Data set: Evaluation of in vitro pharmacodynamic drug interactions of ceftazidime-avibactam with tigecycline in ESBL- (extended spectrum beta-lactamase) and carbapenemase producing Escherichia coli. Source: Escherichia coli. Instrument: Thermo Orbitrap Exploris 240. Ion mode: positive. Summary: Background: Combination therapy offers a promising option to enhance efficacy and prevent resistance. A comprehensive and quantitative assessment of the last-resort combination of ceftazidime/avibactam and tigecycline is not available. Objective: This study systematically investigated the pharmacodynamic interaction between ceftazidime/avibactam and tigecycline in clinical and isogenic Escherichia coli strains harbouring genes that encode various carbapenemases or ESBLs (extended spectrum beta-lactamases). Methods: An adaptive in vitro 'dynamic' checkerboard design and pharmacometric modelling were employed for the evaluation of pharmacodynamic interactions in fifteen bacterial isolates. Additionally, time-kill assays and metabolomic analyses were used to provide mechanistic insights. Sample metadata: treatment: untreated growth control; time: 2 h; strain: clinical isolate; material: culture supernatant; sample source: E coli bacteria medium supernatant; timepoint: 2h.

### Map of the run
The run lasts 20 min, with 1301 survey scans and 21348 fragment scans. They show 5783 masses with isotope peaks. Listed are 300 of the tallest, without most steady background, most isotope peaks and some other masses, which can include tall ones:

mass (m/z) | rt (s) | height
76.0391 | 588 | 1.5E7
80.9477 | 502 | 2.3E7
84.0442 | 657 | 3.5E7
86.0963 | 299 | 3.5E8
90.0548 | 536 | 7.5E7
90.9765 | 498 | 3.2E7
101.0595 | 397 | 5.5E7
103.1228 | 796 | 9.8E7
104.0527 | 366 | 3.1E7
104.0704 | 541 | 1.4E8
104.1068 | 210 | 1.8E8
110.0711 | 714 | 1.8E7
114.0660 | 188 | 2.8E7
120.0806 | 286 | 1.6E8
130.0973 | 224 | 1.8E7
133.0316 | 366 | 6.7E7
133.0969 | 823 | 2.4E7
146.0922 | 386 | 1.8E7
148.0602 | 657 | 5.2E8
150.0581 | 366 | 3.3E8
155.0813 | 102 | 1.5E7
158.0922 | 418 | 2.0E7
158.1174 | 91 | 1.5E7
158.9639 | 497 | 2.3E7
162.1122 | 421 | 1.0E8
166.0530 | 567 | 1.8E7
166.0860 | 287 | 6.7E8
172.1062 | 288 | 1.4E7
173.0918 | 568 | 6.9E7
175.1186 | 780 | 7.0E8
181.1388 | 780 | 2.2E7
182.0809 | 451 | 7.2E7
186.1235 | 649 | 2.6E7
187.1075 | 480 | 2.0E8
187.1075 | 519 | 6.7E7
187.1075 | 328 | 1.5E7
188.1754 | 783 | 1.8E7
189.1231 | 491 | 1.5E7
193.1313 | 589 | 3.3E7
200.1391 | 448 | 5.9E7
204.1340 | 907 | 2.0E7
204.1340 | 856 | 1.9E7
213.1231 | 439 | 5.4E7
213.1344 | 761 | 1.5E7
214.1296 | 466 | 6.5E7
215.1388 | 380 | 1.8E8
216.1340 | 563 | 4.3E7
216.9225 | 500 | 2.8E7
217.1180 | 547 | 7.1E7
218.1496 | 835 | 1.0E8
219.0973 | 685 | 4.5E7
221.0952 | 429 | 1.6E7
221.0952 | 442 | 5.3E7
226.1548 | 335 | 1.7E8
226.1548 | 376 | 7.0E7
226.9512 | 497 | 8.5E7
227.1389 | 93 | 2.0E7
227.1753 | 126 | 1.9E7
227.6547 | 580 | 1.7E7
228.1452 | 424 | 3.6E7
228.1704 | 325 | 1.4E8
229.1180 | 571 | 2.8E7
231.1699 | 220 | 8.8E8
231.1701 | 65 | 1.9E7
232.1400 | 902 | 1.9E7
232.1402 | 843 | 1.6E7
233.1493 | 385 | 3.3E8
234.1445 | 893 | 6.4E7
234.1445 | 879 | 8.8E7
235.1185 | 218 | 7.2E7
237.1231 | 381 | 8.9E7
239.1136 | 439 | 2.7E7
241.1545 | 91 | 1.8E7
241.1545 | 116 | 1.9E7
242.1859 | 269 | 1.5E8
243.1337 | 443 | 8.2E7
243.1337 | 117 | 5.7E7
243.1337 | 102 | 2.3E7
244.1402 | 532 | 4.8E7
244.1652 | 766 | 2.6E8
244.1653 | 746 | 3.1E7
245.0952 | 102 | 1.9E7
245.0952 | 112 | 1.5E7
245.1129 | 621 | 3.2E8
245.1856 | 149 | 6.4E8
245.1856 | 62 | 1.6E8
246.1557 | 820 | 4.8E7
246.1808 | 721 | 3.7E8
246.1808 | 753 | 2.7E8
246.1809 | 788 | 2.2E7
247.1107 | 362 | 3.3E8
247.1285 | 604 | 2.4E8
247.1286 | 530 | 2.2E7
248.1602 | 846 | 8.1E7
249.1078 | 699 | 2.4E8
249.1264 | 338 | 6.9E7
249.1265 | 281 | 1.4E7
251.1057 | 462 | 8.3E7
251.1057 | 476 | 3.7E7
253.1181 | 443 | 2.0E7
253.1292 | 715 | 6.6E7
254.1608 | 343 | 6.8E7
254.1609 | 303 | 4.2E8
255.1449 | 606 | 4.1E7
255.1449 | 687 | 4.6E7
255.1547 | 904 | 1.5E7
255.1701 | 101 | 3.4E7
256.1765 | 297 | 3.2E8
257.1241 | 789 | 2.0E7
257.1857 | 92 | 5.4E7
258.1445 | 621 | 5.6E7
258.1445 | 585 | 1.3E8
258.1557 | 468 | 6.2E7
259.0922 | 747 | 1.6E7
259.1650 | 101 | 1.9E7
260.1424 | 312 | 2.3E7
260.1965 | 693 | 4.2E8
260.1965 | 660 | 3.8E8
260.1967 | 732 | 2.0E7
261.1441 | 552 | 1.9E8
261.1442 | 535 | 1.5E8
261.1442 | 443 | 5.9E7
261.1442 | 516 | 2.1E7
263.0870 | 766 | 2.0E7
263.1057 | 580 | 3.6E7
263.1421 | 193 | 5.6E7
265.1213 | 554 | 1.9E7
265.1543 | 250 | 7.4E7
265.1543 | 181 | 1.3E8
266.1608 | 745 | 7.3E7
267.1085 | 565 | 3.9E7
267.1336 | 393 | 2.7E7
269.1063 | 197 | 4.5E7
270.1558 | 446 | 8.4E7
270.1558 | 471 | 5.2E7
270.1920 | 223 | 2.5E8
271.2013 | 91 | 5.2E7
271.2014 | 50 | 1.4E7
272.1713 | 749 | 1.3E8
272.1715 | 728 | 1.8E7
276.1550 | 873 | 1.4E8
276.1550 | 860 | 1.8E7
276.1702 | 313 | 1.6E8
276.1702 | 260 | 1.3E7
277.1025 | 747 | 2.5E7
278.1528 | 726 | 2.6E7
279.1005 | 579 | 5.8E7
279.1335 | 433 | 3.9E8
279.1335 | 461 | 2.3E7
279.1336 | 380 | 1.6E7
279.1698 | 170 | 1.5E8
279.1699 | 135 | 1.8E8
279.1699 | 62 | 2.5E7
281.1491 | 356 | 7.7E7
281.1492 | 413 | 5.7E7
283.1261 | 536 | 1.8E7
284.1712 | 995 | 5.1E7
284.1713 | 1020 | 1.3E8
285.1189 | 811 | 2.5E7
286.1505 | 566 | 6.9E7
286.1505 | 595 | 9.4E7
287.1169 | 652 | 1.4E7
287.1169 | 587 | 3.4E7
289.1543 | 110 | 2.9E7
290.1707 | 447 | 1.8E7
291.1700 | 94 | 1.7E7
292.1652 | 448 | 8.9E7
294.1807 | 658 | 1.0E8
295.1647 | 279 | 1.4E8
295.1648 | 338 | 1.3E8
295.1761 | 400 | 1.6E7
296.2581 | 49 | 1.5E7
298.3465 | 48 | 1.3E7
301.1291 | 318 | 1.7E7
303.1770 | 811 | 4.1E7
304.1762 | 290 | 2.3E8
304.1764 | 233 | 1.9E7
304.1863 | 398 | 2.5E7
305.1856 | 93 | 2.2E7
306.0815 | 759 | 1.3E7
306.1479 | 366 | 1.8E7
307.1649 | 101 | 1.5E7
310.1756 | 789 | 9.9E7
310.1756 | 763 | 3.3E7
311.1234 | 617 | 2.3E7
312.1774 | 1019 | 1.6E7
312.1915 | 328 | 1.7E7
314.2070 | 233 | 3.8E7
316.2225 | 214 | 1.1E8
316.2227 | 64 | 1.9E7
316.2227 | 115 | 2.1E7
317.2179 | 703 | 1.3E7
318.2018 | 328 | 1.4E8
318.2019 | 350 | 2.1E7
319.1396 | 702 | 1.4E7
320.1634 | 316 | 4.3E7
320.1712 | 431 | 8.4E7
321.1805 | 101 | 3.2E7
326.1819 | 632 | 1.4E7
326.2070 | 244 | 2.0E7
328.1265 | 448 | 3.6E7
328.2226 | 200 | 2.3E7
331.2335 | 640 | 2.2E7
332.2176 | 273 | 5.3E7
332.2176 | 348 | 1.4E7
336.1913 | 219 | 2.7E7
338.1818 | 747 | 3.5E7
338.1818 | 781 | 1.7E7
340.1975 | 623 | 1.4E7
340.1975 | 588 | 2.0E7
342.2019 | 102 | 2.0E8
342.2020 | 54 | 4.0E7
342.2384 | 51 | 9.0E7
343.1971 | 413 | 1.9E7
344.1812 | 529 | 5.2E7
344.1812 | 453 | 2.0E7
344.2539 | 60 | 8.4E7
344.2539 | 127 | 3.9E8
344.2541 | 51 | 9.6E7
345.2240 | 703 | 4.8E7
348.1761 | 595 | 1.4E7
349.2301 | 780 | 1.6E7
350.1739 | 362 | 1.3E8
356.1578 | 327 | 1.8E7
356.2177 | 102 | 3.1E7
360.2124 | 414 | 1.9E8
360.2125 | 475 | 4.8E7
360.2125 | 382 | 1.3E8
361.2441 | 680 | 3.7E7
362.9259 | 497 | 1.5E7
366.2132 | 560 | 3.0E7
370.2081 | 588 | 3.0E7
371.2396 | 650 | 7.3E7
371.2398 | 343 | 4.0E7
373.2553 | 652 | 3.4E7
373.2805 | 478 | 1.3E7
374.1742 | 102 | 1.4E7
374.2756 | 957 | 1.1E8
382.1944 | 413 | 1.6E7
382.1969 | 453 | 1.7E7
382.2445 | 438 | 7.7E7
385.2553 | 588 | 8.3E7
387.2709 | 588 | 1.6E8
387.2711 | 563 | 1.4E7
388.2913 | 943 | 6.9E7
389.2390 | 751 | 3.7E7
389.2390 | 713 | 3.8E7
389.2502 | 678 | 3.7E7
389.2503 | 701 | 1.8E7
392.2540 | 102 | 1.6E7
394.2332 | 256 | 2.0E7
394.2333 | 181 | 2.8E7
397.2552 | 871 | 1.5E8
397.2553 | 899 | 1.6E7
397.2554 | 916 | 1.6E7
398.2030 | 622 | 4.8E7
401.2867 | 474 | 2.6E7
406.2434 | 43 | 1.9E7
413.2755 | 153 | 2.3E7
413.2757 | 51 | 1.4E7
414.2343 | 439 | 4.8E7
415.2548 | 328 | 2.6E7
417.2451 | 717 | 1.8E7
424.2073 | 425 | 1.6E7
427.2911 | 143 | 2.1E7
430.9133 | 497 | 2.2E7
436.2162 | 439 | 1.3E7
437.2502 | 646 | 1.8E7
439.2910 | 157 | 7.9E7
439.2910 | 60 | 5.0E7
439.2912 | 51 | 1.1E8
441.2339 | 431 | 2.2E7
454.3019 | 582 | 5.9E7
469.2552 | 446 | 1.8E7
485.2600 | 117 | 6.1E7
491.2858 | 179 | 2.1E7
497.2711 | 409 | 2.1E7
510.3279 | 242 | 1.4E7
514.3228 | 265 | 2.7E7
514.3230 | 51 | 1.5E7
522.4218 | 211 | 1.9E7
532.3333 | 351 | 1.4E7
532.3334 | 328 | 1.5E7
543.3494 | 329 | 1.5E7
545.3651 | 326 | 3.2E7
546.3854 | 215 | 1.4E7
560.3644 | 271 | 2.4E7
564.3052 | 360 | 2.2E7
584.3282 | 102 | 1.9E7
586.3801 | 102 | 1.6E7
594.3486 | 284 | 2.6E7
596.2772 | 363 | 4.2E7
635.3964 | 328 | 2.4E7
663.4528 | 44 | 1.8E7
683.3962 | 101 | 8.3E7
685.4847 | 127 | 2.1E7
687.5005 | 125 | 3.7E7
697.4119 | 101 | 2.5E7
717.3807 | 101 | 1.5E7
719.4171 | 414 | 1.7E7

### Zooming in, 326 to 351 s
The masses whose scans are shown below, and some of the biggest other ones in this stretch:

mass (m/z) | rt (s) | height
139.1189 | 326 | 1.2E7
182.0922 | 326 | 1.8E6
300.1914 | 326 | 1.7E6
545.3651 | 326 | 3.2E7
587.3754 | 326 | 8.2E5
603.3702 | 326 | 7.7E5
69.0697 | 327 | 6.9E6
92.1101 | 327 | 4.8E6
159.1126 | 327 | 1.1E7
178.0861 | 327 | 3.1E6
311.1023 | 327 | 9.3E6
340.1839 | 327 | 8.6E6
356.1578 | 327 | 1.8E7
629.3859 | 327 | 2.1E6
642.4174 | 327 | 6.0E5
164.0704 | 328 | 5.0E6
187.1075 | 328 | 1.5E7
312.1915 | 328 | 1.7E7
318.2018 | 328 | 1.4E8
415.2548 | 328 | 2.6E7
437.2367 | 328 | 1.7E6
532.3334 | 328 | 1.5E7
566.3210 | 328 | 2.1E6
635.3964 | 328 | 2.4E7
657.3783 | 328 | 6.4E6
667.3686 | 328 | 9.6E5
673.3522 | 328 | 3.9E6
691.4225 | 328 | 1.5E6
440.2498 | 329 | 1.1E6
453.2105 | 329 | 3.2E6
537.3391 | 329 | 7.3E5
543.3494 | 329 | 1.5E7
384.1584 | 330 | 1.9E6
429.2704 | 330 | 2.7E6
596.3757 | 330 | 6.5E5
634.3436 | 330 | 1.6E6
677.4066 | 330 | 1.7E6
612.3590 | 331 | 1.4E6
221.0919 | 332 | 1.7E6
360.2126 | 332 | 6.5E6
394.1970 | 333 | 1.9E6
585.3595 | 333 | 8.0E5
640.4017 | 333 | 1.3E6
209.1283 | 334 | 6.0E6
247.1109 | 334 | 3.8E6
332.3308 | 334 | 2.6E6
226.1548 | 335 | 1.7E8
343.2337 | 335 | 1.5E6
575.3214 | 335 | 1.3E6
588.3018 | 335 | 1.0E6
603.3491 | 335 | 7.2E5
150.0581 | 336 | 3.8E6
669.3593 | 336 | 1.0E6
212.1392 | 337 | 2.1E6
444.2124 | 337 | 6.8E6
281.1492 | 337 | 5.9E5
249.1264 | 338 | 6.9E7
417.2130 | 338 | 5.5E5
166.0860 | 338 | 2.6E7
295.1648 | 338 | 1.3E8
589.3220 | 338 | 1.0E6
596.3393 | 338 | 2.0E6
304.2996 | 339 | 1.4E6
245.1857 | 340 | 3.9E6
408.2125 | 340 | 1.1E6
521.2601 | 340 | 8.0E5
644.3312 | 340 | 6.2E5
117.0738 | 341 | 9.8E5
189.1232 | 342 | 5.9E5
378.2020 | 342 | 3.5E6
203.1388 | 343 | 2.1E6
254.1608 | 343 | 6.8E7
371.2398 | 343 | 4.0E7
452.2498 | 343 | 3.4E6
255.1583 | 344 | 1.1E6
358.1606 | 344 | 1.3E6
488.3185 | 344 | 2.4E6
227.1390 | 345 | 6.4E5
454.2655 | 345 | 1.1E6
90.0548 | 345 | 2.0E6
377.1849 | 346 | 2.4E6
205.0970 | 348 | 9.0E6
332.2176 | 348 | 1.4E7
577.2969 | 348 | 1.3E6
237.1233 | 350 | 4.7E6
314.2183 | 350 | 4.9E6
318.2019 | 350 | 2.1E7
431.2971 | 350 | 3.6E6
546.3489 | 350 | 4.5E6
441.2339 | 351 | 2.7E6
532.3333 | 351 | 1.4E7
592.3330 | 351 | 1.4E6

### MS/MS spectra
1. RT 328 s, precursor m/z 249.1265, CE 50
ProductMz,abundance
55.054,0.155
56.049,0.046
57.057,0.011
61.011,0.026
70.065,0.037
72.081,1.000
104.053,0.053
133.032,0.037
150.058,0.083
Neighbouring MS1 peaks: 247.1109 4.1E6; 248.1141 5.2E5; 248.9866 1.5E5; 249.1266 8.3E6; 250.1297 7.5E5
Level 2: C10H20N2O3S | [M+H]+ | CSCCC(NC(=O)C(N)C(C)C)C(=O)O. Class: Organic acids and derivatives / Carboxylic acids and derivatives.
Fragment ions:
- 55.054 C4H7+
- 56.049 C3H6N+
- 70.065 C4H8N+
- 72.081 C4H10N+ valine immonium
- 104.053 C4H10NS+
- 133.032 C5H9O2S+ from *C(CCSC)C(=O)O
- 150.058 C5H12NO2S+ from *NC(CCSC)C(=O)O

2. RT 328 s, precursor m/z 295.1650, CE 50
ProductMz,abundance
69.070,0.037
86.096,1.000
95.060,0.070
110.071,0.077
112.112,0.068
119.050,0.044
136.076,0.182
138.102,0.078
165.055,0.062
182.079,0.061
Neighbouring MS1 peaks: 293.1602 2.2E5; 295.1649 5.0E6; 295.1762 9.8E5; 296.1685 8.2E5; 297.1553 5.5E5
H-Leu-Tyr-OH, CC(C)CC(N)C(=O)NC(Cc1ccc(O)cc1)C(=O)O or a close isomer (C15H22N2O4, [M+H]+). Likely class: Carboxylic acids and derivatives.
Fragment ions:
- 86.096 C5H12N+
- 95.060 C5H7N2+
- 112.112 C7H14N+
- 119.050 C8H7O+
- 136.076 C8H10NO+
- 165.055 C9H9O3+
Structure candidates for C15H22N2O4 [M+H]+, most likely first:
- H-Leu-Tyr-OH, CC(C)CC(N)C(=O)NC(Cc1ccc(O)cc1)C(=O)O 0.29
- Ile-Tyr, CCC(C)C(N)C(=O)NC(Cc1ccc(O)cc1)C(=O)O 0.14
- not listed 0.57

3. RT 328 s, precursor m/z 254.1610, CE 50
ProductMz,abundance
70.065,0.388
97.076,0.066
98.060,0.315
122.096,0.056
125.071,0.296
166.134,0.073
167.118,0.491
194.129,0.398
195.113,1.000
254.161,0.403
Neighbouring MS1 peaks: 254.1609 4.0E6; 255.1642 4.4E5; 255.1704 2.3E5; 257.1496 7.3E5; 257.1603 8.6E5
Composition C11H20N5O2+; not identified further. Likely class: Carboxylic acids and derivatives.
Fragment ions:
- 70.065 C4H8N+
- 97.076 C5H9N2+
- 98.060 C5H8NO+
- 122.096 C8H12N+
- 125.071 C6H9N2O+
- 166.134 C9H16N3+ (C2H4N2O2 lost)
- 167.118 C9H15N2O+ (C2H5N3O lost)
- 194.129 C10H16N3O+ (CH4N2O lost)
- 195.113 C10H15N2O2+ (CH5N3 lost)
- 254.161 C11H20N5O2+ precursor

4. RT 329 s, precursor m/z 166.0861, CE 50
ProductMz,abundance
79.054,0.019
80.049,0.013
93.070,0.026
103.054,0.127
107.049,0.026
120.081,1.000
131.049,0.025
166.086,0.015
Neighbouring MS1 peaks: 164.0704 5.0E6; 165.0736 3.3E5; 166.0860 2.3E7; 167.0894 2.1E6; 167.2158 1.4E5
[M+H]+ of Phenylalanine (C9H11NO2); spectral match. C(c1ccccc1)C(N)C(=O)O Isomers are not excluded. Belongs to Organic acids and derivatives > Carboxylic acids and derivatives.
Fragment ions:
- 79.054 C6H7+ (C3H5NO2 lost)
- 93.070 C7H9+ (C2H3NO2 lost)
- 103.054 C8H7+ (CH5NO2 lost)
- 107.049 C7H7O+ (C2H5NO lost)
- 120.081 C8H10N+ (CH2O2 lost)
- 131.049 C9H7O+ (H2O + NH3 lost)
- 166.086 C9H12NO2+ precursor

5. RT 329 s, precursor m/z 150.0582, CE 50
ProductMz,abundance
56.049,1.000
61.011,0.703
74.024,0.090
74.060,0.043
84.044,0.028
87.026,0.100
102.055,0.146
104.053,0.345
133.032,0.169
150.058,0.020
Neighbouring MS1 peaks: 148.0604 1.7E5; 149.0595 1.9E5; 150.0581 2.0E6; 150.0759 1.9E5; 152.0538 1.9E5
Methionine, C5H11NO2S, [M+H]+, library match (level 2). SMILES CSCCC(N)C(=O)O. Belongs to Organic acids and derivatives > Carboxylic acids and derivatives.
Fragment ions:
- 56.049 C3H6N+ (C2H6O2S lost)
- 61.011 C2H5S+ (C3H7NO2 lost)
- 74.024 C2H4NO2+ (C3H8S lost)
- 74.060 C3H8NO+ (C2H4OS lost)
- 84.044 C4H6NO+
- 87.026 C4H7S+ (CH5NO2 lost)
- 102.055 C4H8NO2+ (CH4S lost)
- 104.053 C4H10NS+ (CH2O2 lost)
- 133.032 C5H9O2S+ (NH3 lost)
- 150.058 C5H12NO2S+ precursor

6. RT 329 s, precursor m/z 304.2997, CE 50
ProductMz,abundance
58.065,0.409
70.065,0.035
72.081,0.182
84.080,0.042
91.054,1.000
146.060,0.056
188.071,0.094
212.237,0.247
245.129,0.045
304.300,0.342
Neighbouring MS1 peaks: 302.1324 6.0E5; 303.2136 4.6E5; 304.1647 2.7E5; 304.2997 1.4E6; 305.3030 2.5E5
Composition C21H38N+; not identified further. Likely class: Benzene and substituted derivatives.
Fragment ions:
- 58.065 C3H8N+
- 72.081 C4H10N+
- 84.080 C5H10N+
- 91.054 C7H7+
- 212.237 C14H30N+ (C7H8 lost)
- 304.300 C21H38N+ precursor

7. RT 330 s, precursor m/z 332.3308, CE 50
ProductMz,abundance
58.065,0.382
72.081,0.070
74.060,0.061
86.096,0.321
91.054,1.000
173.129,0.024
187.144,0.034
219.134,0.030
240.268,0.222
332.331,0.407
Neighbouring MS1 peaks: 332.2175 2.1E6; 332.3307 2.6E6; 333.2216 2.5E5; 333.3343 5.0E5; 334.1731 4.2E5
Composition C23H42N+; not identified further. Likely class: Benzene and substituted derivatives.
Fragment ions:
- 58.065 C3H8N+
- 72.081 C4H10N+
- 86.096 C5H12N+
- 91.054 C7H7+
- 240.268 C16H34N+ (C7H8 lost)
- 332.331 C23H42N+ precursor

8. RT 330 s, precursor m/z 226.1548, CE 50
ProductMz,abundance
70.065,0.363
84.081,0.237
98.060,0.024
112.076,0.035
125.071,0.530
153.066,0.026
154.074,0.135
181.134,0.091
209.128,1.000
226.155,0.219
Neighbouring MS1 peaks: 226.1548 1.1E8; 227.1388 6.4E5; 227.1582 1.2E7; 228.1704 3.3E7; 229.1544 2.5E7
Composition C11H20N3O2+; not identified further. Likely class: Carboxylic acids and derivatives.
Fragment ions:
- 70.065 C4H8N+
- 84.081 C5H10N+
- 125.071 C6H9N2O+
- 154.074 C7H10N2O2+•
- 181.134 C10H17N2O+ (CH3NO lost)
- 209.128 C11H17N2O2+ (NH3 lost)
- 226.155 C11H20N3O2+ precursor

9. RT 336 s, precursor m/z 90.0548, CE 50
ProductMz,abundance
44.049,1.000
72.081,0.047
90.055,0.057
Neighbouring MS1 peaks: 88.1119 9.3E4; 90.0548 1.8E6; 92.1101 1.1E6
Composition C3H8NO2+; not identified further. Likely class: Carboxylic acids and derivatives. Possibly formed in the source.
Fragment ions:
- 44.049 C2H6N+ (CH2O2 lost)
- 90.055 C3H8NO2+ precursor

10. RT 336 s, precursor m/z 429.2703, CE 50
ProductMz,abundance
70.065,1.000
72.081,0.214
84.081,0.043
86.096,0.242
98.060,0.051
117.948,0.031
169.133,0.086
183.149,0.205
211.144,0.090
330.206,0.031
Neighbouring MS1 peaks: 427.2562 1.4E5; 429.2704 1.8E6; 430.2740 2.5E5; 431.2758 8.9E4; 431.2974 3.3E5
Likely formula C20H36N4O6 ([M+H]+, ion C20H37N4O6+). Likely class: Polypeptides.
Fragment ions:
- 70.065 C4H8N+
- 72.081 C4H10N+
- 84.081 C5H10N+
- 86.096 C5H12N+
- 98.060 C5H8NO+
- 169.133 C9H17N2O+
- 183.149 C10H19N2O+
- 211.144 C11H19N2O2+
Structure candidates for C20H36N4O6 [M+H]+, most likely first:
- CCC(C)C(NC(=O)C1CCCN1C(=O)C(N)C(C)C)C(=O)NC(C(=O)O)C(C)O (in silico) 0.08
- CC(C)CC(NC(=O)C1CCCN1C(=O)C(N)C(C)C)C(=O)NC(C(=O)O)C(C)O (in silico) 0.04
- not listed 0.88

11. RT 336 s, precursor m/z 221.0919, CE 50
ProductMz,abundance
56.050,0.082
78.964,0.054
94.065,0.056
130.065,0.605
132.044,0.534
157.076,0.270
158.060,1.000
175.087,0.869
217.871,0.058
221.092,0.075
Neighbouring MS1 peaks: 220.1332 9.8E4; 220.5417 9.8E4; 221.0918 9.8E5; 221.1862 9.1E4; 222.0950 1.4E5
Likely formula C11H12N2O3 ([M+H]+, ion C11H13N2O3+). Likely class: Indoles and derivatives.
Fragment ions:
- 56.050 C3H6N+
- 94.065 C6H8N+
- 130.065 C9H8N+ (C2H5NO3 lost)
- 132.044 C8H6NO+ (C3H7NO2 lost)
- 157.076 C10H9N2+ (CH2O2 + H2O lost)
- 158.060 C10H8NO+ (CH5NO2 lost)
- 175.087 C10H11N2O+ (CH2O2 lost)
- 221.092 C11H13N2O3+ precursor
Structure candidates for C11H12N2O3 [M+H]+, most likely first:
- Oxindolylalanine, NC(CC1C(=O)Nc2ccccc21)C(=O)O 0.37
- O=C(O)C1CC2c3ccccc3NOC2N1 0.04
- 2-(3-amino-2-oxo-3,4-dihydro-1H-quinolin-4-yl)acetic acid, NC1C(=O)Nc2ccccc2C1CC(=O)O 0.04
- O=C(O)C1CC2(O)c3ccccc3NC2N1 0.03
- not listed 0.52

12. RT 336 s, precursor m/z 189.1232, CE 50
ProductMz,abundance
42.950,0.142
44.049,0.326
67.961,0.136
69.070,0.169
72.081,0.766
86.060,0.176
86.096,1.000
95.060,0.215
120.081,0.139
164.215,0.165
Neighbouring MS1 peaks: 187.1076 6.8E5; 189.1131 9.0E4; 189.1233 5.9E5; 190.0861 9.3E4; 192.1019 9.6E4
Likely formula C8H16N2O3 ([M+H]+, ion C8H17N2O3+). Likely class: Carboxylic acids and derivatives.
Fragment ions:
- 44.049 C2H6N+
- 69.070 C5H9+
- 72.081 C4H10N+
- 86.060 C4H8NO+
- 86.096 C5H12N+
- 95.060 C5H7N2+

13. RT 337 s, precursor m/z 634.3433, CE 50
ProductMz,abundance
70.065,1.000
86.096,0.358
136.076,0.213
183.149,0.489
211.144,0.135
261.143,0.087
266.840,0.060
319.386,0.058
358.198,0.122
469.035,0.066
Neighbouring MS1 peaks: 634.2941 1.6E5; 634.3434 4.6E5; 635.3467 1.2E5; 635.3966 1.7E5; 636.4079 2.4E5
Likely formula C31H47N5O9 ([M+H]+, ion C31H48N5O9+). Likely class: Polypeptides.
Fragment ions:
- 70.065 C4H8N+
- 86.096 C5H12N+
- 136.076 C8H10NO+
- 183.149 C10H19N2O+
- 211.144 C11H19N2O2+
- 358.198 C16H28N3O6+

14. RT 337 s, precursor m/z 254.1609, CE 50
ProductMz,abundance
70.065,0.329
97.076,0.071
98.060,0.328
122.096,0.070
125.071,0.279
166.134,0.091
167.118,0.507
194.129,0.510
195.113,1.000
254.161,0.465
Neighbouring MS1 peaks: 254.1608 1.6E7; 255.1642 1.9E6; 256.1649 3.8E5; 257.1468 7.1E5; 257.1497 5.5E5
Composition C11H20N5O2+; not identified further. Likely class: Carboxylic acids and derivatives.
Fragment ions:
- 70.065 C4H8N+
- 97.076 C5H9N2+
- 98.060 C5H8NO+
- 122.096 C8H12N+
- 125.071 C6H9N2O+
- 166.134 C9H16N3+ (C2H4N2O2 lost)
- 167.118 C9H15N2O+ (C2H5N3O lost)
- 194.129 C10H16N3O+ (CH4N2O lost)
- 195.113 C10H15N2O2+ (CH5N3 lost)
- 254.161 C11H20N5O2+ precursor

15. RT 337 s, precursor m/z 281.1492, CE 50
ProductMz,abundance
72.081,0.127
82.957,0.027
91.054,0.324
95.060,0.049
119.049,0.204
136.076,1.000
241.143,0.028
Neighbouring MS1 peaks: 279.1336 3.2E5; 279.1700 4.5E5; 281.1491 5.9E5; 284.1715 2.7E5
Tyrosyl-Valine, CC(C)C(NC(=O)C(N)Cc1ccc(O)cc1)C(=O)O or a close isomer (C14H20N2O4, [M+H]+). Likely class: Carboxylic acids and derivatives.
Fragment ions:
- 72.081 C4H10N+
- 91.054 C7H7+
- 95.060 C5H7N2+
- 119.049 C8H7O+
- 136.076 C8H10NO+

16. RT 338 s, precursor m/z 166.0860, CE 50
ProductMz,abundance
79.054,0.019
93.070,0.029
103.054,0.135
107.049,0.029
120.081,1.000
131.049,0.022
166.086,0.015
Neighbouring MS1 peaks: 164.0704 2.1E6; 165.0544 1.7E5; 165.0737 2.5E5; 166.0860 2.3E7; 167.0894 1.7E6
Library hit: Phenylalanine; C9H11NO2; [M+H]+; NC(Cc1ccccc1)C(=O)O. Isomers are not excluded. Belongs to Organic acids and derivatives > Carboxylic acids and derivatives.
Fragment ions:
- 79.054 C6H7+ (C3H5NO2 lost)
- 93.070 C7H9+ (C2H3NO2 lost)
- 103.054 C8H7+ (CH5NO2 lost)
- 107.049 C7H7O+ (C2H5NO lost)
- 120.081 C8H10N+ (CH2O2 lost)
- 131.049 C9H7O+ (H2O + NH3 lost)
- 166.086 C9H12NO2+ precursor

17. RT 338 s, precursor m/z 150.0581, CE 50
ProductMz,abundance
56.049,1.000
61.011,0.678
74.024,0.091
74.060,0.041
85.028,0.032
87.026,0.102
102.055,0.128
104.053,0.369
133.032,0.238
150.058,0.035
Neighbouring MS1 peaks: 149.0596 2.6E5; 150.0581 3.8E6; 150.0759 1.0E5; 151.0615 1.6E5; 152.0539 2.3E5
C5H11NO2S, seen as [M+H]+. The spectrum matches Methionine, O=C(O)C(N)CCSC (MSI level 2). Class: Organic acids and derivatives > Carboxylic acids and derivatives.
Fragment ions:
- 56.049 C3H6N+ (C2H6O2S lost)
- 61.011 C2H5S+ (C3H7NO2 lost)
- 74.024 C2H4NO2+ (C3H8S lost)
- 74.060 C3H8NO+ (C2H4OS lost)
- 85.028 C4H5O2+
- 87.026 C4H7S+ (CH5NO2 lost)
- 102.055 C4H8NO2+ (CH4S lost)
- 104.053 C4H10NS+ (CH2O2 lost)
- 133.032 C5H9O2S+ (NH3 lost)
- 150.058 C5H12NO2S+ precursor

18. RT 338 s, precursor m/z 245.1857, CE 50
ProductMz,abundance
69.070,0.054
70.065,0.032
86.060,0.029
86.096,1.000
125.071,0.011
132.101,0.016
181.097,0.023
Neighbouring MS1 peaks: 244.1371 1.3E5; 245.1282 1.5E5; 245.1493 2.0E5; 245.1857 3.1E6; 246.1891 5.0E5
Tentatively H-Leu-Ile-OH, CCC(C)C(NC(=O)C(N)CC(C)C)C(=O)O or a related isomer (C12H24N2O3, [M+H]+). Likely class: Carboxylic acids and derivatives.
Fragment ions:
- 69.070 C5H9+
- 86.096 C5H12N+

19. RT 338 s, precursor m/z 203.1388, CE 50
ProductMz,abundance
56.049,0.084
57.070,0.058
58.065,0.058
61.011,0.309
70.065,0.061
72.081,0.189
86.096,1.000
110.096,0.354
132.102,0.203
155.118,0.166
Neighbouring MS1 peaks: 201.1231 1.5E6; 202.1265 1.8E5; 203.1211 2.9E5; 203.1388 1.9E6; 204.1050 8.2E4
Likely formula C9H18N2O3 ([M+H]+, ion C9H19N2O3+). Likely class: Carboxylic acids and derivatives.
Fragment ions:
- 56.049 C3H6N+
- 57.070 C4H9+
- 58.065 C3H8N+
- 70.065 C4H8N+
- 72.081 C4H10N+
- 86.096 C5H12N+
- 110.096 C7H12N+ (C2H7NO3 lost)
- 132.102 C6H14NO2+ (C3H5NO lost)
- 155.118 C8H15N2O+ (CH4O2 lost)
Structure candidates for C9H18N2O3 [M+H]+, most likely first:
- Ala-Ile, CCC(C)C(NC(=O)C(C)N)C(=O)O 0.05
- Ala-Leu, CC(C)CC(NC(=O)C(C)N)C(=O)O 0.05
- not listed 0.90

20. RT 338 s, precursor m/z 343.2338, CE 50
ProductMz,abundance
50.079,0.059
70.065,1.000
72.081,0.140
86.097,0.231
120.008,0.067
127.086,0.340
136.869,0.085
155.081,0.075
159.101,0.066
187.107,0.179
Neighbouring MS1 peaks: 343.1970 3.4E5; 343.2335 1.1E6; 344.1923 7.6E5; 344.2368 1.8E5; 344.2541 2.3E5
Likely formula C16H30N4O4 ([M+H]+, ion C16H31N4O4+).
Fragment ions:
- 70.065 C4H8N+
- 72.081 C4H10N+
- 86.097 C5H12N+
- 127.086 C6H11N2O+
- 155.081 C7H11N2O2+
- 159.101 C8H15O3+
- 187.107 C8H15N2O3+

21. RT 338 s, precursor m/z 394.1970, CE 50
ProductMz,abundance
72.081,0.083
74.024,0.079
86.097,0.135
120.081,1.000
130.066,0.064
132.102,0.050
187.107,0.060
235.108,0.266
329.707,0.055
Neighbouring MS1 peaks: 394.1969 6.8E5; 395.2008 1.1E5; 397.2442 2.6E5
Likely formula C19H27N3O6 ([M+H]+, ion C19H28N3O6+). Likely class: Polypeptides.
Fragment ions:
- 72.081 C4H10N+
- 74.024 C2H4NO2+
- 86.097 C5H12N+
- 120.081 C8H10N+
- 130.066 C9H8N+
- 132.102 C6H14NO2+
- 187.107 C8H15N2O3+
- 235.108 C12H15N2O3+

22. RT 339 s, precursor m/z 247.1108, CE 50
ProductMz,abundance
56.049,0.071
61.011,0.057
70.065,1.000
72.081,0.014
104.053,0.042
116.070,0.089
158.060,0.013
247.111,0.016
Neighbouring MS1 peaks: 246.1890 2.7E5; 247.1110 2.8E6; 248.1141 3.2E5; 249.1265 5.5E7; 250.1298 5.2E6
Likely Methionylproline, CSCCC(N)C(=O)N1CCCC1C(=O)O or a close isomer (C10H18N2O3S, [M+H]+). Likely class: Carboxylic acids and derivatives.
Fragment ions:
- 56.049 C3H6N+
- 61.011 C2H5S+
- 70.065 C4H8N+
- 104.053 C4H10NS+
- 116.070 C5H10NO2+
- 247.111 C10H19N2O3S+ precursor

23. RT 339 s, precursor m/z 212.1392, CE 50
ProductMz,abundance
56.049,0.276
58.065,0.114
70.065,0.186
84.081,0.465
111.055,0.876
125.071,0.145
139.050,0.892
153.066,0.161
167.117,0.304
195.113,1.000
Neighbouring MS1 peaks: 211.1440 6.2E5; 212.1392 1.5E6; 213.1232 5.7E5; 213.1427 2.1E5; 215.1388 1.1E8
Likely formula C10H17N3O2 ([M+H]+, ion C10H18N3O2+).
Fragment ions:
- 56.049 C3H6N+
- 58.065 C3H8N+
- 70.065 C4H8N+
- 84.081 C5H10N+
- 111.055 C5H7N2O+
- 125.071 C6H9N2O+ (C4H9NO lost)
- 139.050 C6H7N2O2+ (C4H11N lost)
- 153.066 C7H9N2O2+ (C3H9N lost)
- 167.117 C9H15N2O+ (CH3NO lost)
- 195.113 C10H15N2O2+ (NH3 lost)

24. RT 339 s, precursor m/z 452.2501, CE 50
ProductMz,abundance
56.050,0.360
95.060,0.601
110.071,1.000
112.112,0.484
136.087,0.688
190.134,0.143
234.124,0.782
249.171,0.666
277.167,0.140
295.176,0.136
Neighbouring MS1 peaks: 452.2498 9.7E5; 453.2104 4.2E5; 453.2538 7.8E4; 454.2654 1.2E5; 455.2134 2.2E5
Best ion formula, uncertain: C21H34N5O6+. A better scan would help confirm this.
Fragment ions:
- 56.050 C3H6N+
- 95.060 C5H7N2+
- 110.071 C5H8N3+
- 112.112 C7H14N+
- 136.087 C7H10N3+
- 190.134 C11H16N3+
- 234.124 C12H16N3O2+
- 249.171 C13H21N4O+
- 277.167 C16H23NO3+•
- 295.176 C14H23N4O3+

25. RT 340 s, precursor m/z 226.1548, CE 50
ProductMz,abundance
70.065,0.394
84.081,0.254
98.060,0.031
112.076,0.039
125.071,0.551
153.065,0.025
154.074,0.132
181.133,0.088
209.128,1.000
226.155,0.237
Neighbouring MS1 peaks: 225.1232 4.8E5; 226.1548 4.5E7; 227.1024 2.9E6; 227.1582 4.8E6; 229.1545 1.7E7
Composition C11H20N3O2+; not identified further. Likely class: Carboxylic acids and derivatives.
Fragment ions:
- 70.065 C4H8N+
- 84.081 C5H10N+
- 125.071 C6H9N2O+
- 154.074 C7H10N2O2+•
- 181.133 C10H17N2O+ (CH3NO lost)
- 209.128 C11H17N2O2+ (NH3 lost)
- 226.155 C11H20N3O2+ precursor

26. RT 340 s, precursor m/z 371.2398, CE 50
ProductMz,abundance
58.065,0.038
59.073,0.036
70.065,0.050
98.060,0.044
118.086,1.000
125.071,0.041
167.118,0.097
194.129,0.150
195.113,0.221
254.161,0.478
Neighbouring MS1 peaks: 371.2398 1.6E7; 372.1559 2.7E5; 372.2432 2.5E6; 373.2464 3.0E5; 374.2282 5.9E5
Ranked ion formulas (unconfirmed): C16H31N6O4+ 0.59. If right, neutral C16H30N6O4, [M+H]+. Assuming C16H31N6O4+: assigned product ions: 254.161 C11H20N5O2+, 195.113 C10H15N2O2+, 194.129 C10H16N3O+, 167.118 C9H15N2O+, 125.071 C6H9N2O+, 118.086 C5H12NO2+, 98.060 C5H8NO+, 70.065 C4H8N+.

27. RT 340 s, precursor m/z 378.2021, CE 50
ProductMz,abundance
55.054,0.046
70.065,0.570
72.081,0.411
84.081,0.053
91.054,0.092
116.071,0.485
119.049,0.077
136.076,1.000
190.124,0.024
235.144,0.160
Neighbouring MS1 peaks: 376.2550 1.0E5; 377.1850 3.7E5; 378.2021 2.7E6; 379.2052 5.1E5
Likely formula C19H27N3O5 ([M+H]+, ion C19H28N3O5+). Likely class: Carboxylic acids and derivatives.
Fragment ions:
- 55.054 C4H7+
- 70.065 C4H8N+
- 72.081 C4H10N+
- 84.081 C5H10N+
- 91.054 C7H7+
- 116.071 C5H10NO2+
- 119.049 C8H7O+
- 136.076 C8H10NO+
- 235.144 C13H19N2O2+
Structure candidates for C19H27N3O5 [M+H]+, most likely first:
- Val-Tyr-Pro, CC(C)C(N)C(=O)NC(Cc1ccc(O)cc1)C(=O)N1CCCC1C(=O)O 0.27
- Tyr-Val-Pro, CC(C)C(NC(=O)C(N)Cc1ccc(O)cc1)C(=O)N1CCCC1C(=O)O 0.20
- not listed 0.53

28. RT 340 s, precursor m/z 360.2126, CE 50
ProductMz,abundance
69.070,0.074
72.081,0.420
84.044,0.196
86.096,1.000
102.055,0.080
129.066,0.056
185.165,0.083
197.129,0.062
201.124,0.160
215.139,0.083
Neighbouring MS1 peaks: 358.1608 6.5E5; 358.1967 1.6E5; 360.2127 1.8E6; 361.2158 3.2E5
Tentatively Glu-Val-Leu, CC(C)CC(NC(=O)C(NC(=O)C(N)CCC(=O)O)C(C)C)C(=O)O or a related isomer (C16H29N3O6, [M+H]+). Likely class: Polypeptides.
Fragment ions:
- 69.070 C5H9+
- 72.081 C4H10N+
- 84.044 C4H6NO+
- 86.096 C5H12N+
- 102.055 C4H8NO2+
- 129.066 C5H9N2O2+
- 185.165 C10H21N2O+
- 197.129 C10H17N2O2+
- 201.124 C9H17N2O3+
- 215.139 C10H19N2O3+

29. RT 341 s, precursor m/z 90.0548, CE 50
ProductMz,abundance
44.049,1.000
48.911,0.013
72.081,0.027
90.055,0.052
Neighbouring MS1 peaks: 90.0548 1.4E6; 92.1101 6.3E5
Composition C3H8NO2+; not identified further. Possibly formed in the source.
Fragment ions:
- 44.049 C2H6N+ (CH2O2 lost)
- 90.055 C3H8NO2+ precursor

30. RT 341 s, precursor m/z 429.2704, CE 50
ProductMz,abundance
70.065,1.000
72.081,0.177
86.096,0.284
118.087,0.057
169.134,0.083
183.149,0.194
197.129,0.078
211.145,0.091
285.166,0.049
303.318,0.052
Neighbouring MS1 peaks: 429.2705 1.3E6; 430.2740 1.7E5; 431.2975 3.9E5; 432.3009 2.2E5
Likely formula C20H36N4O6 ([M+H]+, ion C20H37N4O6+). Likely class: Polypeptides.
Fragment ions:
- 70.065 C4H8N+
- 72.081 C4H10N+
- 86.096 C5H12N+
- 118.087 C5H12NO2+
- 169.134 C9H17N2O+
- 183.149 C10H19N2O+
- 197.129 C10H17N2O2+
- 211.145 C11H19N2O2+
Structure candidates for C20H36N4O6 [M+H]+, most likely first:
- CCC(C)C(NC(=O)C1CCCN1C(=O)C(N)C(C)C)C(=O)NC(C(=O)O)C(C)O (in silico) 0.08
- CC(C)CC(NC(=O)C1CCCN1C(=O)C(N)C(C)C)C(=O)NC(C(=O)O)C(C)O (in silico) 0.04
- not listed 0.88

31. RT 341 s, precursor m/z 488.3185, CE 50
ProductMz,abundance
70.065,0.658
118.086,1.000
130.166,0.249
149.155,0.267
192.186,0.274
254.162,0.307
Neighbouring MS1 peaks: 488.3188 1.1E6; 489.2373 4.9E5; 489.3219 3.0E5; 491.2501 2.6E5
Low-mass fragments fit 118.086 C5H12NO2+, 70.065 C4H8N+. Often a marker: 70.065 (proline immonium); isomers are possible.

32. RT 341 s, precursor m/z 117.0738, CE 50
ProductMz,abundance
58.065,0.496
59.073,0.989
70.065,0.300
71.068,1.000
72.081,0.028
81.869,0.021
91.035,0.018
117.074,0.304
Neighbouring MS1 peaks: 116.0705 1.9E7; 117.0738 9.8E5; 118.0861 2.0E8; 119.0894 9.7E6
Composition C5H10NO2+; not identified further. Likely class: Carboxylic acids and derivatives. What was isolated is the M+1 isotope of that ion.

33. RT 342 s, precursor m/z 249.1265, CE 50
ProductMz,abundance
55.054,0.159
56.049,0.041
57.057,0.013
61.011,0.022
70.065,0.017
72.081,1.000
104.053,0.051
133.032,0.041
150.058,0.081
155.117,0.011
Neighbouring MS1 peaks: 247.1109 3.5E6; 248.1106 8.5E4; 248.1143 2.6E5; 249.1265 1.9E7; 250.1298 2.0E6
[M+H]+ of C10H20N2O3S; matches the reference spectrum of CSCCC(NC(=O)C(N)C(C)C)C(=O)O. (Carboxylic acids and derivatives).
Fragment ions:
- 55.054 C4H7+
- 56.049 C3H6N+
- 70.065 C4H8N+
- 72.081 C4H10N+ valine immonium
- 104.053 C4H10NS+
- 133.032 C5H9O2S+ from *C(CCSC)C(=O)O
- 150.058 C5H12NO2S+ from *NC(CCSC)C(=O)O
- 155.117 C8H15N2O+ (C2H6O2S lost)

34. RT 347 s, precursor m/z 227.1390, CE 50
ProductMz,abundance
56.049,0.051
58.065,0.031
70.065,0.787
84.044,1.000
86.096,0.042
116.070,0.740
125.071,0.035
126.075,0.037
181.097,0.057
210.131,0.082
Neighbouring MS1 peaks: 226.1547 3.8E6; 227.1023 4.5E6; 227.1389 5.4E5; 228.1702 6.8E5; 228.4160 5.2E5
Likely formula C11H18N2O3 ([M+H]+, ion C11H19N2O3+). Likely class: Carboxylic acids and derivatives. The spectrum may be mixed.
Fragment ions:
- 56.049 C3H6N+
- 70.065 C4H8N+
- 84.044 C4H6NO+
- 86.096 C5H12N+
- 116.070 C5H10NO2+
- 181.097 C9H13N2O2+ (C2H6O lost)

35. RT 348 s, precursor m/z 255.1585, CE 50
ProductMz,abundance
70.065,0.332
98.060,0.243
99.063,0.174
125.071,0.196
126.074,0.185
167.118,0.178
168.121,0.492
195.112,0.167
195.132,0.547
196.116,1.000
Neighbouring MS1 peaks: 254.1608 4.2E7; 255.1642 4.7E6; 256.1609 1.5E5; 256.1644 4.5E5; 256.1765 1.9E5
Low-mass fragments fit 70.065 C4H8N+. Often a marker: 70.065 (proline immonium); isomers are possible. The spectrum may be mixed.

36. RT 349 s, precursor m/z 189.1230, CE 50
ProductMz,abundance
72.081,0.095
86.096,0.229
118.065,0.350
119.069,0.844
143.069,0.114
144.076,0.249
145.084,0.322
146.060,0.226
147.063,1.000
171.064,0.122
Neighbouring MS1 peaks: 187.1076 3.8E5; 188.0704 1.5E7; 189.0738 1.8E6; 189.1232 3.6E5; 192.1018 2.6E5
Composition C8H17N2O3+; not identified further. Some main peaks are unassigned, so the spectrum may be mixed. The spectrum may be mixed.

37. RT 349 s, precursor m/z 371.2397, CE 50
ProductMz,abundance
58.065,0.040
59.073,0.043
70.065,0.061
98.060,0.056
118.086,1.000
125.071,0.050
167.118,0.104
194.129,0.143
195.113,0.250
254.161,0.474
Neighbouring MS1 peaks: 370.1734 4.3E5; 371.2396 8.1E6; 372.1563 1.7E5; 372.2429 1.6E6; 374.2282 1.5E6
Ranked ion formulas (unconfirmed): C16H31N6O4+ 0.60. If right, neutral C16H30N6O4, [M+H]+. Assuming C16H31N6O4+: peaks explained: 254.161 C11H20N5O2+, 195.113 C10H15N2O2+, 194.129 C10H16N3O+, 167.118 C9H15N2O+, 125.071 C6H9N2O+, 118.086 C5H12NO2+, 98.060 C5H8NO+, 70.065 C4H8N+.

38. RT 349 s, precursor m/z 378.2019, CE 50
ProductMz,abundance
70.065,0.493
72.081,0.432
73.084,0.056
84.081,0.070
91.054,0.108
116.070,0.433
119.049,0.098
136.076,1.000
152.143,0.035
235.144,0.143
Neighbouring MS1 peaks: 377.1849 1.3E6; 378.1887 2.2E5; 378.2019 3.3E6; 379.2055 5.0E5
Likely formula C19H27N3O5 ([M+H]+, ion C19H28N3O5+). Likely class: Carboxylic acids and derivatives.
Fragment ions:
- 70.065 C4H8N+
- 72.081 C4H10N+
- 84.081 C5H10N+
- 91.054 C7H7+
- 116.070 C5H10NO2+
- 119.049 C8H7O+
- 136.076 C8H10NO+
- 235.144 C13H19N2O2+
Structure candidates for C19H27N3O5 [M+H]+, most likely first:
- Val-Tyr-Pro, CC(C)C(N)C(=O)NC(Cc1ccc(O)cc1)C(=O)N1CCCC1C(=O)O 0.27
- Tyr-Val-Pro, CC(C)C(NC(=O)C(N)Cc1ccc(O)cc1)C(=O)N1CCCC1C(=O)O 0.20
- not listed 0.53

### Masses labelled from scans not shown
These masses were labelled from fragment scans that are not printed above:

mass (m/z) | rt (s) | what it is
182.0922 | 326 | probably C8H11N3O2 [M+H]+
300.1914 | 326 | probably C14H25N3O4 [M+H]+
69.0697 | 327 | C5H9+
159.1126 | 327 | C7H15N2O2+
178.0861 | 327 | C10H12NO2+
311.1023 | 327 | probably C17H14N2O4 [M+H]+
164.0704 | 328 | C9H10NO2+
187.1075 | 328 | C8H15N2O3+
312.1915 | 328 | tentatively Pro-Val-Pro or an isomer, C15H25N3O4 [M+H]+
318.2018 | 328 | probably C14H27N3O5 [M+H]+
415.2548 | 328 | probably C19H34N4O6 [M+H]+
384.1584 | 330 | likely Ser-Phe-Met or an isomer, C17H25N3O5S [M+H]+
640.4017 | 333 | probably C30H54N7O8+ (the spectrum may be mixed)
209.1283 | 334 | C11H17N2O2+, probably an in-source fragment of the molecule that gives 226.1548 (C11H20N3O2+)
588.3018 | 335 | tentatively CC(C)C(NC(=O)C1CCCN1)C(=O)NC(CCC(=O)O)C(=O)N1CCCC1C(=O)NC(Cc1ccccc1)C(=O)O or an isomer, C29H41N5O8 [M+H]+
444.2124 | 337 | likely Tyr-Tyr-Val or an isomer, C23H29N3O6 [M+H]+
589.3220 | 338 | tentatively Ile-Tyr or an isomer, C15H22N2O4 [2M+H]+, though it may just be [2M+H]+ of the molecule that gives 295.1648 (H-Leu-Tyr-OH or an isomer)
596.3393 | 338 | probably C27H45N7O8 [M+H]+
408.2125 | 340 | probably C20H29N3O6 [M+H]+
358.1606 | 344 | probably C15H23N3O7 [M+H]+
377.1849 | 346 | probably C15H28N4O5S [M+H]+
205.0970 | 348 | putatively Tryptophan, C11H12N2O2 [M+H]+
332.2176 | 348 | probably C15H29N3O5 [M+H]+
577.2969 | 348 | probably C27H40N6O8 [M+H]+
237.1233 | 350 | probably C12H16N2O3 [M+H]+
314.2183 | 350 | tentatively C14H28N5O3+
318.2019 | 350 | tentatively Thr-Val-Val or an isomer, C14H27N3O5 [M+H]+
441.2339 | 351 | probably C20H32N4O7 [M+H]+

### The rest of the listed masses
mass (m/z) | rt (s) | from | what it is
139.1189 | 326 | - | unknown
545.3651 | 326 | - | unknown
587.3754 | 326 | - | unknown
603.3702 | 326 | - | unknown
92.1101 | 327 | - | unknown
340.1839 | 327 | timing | probably [M+Na]+ of the molecule that gives 318.2018 (C14H27N3O5)
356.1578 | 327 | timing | probably [M+K]+ of the molecule that gives 318.2018 (C14H27N3O5)
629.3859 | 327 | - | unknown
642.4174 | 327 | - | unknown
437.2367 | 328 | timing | probably [M+Na]+ of the molecule that gives 415.2548 (C19H34N4O6)
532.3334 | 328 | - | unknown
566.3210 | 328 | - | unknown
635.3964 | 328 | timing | probably [2M+H]+ of the molecule that gives 318.2018 (C14H27N3O5)
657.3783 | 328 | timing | probably [2M+Na]+ of the molecule that gives 318.2018 (C14H27N3O5)
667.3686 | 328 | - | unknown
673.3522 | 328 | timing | probably [2M+K]+ of the molecule that gives 318.2018 (C14H27N3O5)
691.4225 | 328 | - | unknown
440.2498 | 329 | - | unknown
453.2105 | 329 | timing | probably [M+K]+ of the molecule that gives 415.2548 (C19H34N4O6)
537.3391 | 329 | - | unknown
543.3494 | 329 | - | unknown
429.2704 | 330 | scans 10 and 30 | probably C20H36N4O6 [M+H]+
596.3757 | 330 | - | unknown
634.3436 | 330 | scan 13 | probably C31H47N5O9 [M+H]+
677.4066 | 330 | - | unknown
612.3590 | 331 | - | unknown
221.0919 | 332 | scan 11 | probably C11H12N2O3 [M+H]+
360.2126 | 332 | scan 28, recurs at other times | tentatively Glu-Val-Leu or an isomer, C16H29N3O6 [M+H]+ (perhaps background, or a peak's tail)
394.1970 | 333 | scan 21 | probably C19H27N3O6 [M+H]+
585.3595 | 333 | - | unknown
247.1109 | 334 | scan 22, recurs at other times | likely Methionylproline or an isomer, C10H18N2O3S [M+H]+ (perhaps background, or a peak's tail)
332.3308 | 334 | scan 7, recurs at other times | C23H42N+ (perhaps background, or a peak's tail)
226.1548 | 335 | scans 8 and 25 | C11H20N3O2+
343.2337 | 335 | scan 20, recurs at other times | probably C16H30N4O4 [M+H]+ (perhaps background, or a peak's tail)
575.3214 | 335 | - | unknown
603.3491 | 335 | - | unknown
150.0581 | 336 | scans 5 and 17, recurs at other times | putatively Methionine, C5H11NO2S [M+H]+ (perhaps background, or a peak's tail)
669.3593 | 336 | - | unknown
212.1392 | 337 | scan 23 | probably C10H17N3O2 [M+H]+
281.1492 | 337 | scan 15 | Tyrosyl-Valine or an isomer, C14H20N2O4 [M+H]+
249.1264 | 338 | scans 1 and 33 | putatively CSCCC(NC(=O)C(N)C(C)C)C(=O)O, C10H20N2O3S [M+H]+
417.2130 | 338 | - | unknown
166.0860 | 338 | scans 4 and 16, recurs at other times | putatively Phenylalanine, C9H11NO2 [M+H]+ (perhaps background, or a peak's tail)
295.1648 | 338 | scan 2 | H-Leu-Tyr-OH or an isomer, C15H22N2O4 [M+H]+
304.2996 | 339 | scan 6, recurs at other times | C21H38N+ (perhaps background, or a peak's tail)
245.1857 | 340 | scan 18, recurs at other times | tentatively H-Leu-Ile-OH or an isomer, C12H24N2O3 [M+H]+ (perhaps background, or a peak's tail)
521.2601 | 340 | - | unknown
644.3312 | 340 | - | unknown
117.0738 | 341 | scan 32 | perhaps an isotope peak of C5H10NO2+
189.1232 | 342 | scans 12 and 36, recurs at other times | probably C8H16N2O3 [M+H]+ (perhaps background, or a peak's tail)
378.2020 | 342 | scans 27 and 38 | probably C19H27N3O5 [M+H]+
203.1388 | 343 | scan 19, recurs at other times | probably C9H18N2O3 [M+H]+ (perhaps background, or a peak's tail)
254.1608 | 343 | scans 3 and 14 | C11H20N5O2+
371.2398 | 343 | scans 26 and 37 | unknown
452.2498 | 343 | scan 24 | tentatively C21H34N5O6+
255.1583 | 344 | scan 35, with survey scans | probably an isotope peak of 254.1608
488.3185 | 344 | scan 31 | unknown
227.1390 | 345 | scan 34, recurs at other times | probably C11H18N2O3 [M+H]+ (the spectrum may be mixed) (perhaps background, or a peak's tail)
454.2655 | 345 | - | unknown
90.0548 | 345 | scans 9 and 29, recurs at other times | C3H8NO2+ (perhaps background, or a peak's tail)
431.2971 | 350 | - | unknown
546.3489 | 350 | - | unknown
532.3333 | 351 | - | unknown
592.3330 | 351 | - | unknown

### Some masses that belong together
- At 328 s, 6 masses probably come from one molecule, C14H27N3O5: 318.2018 [M+H]+, 340.1839 [M+Na]+, 356.1578 [M+K]+, 635.3964 [2M+H]+, 657.3783 [2M+Na]+ and 673.3522 [2M+K]+.
- At 328 s, 3 masses probably come from one molecule, C19H34N4O6: 415.2548 [M+H]+, 437.2367 [M+Na]+ and 453.2105 [M+K]+.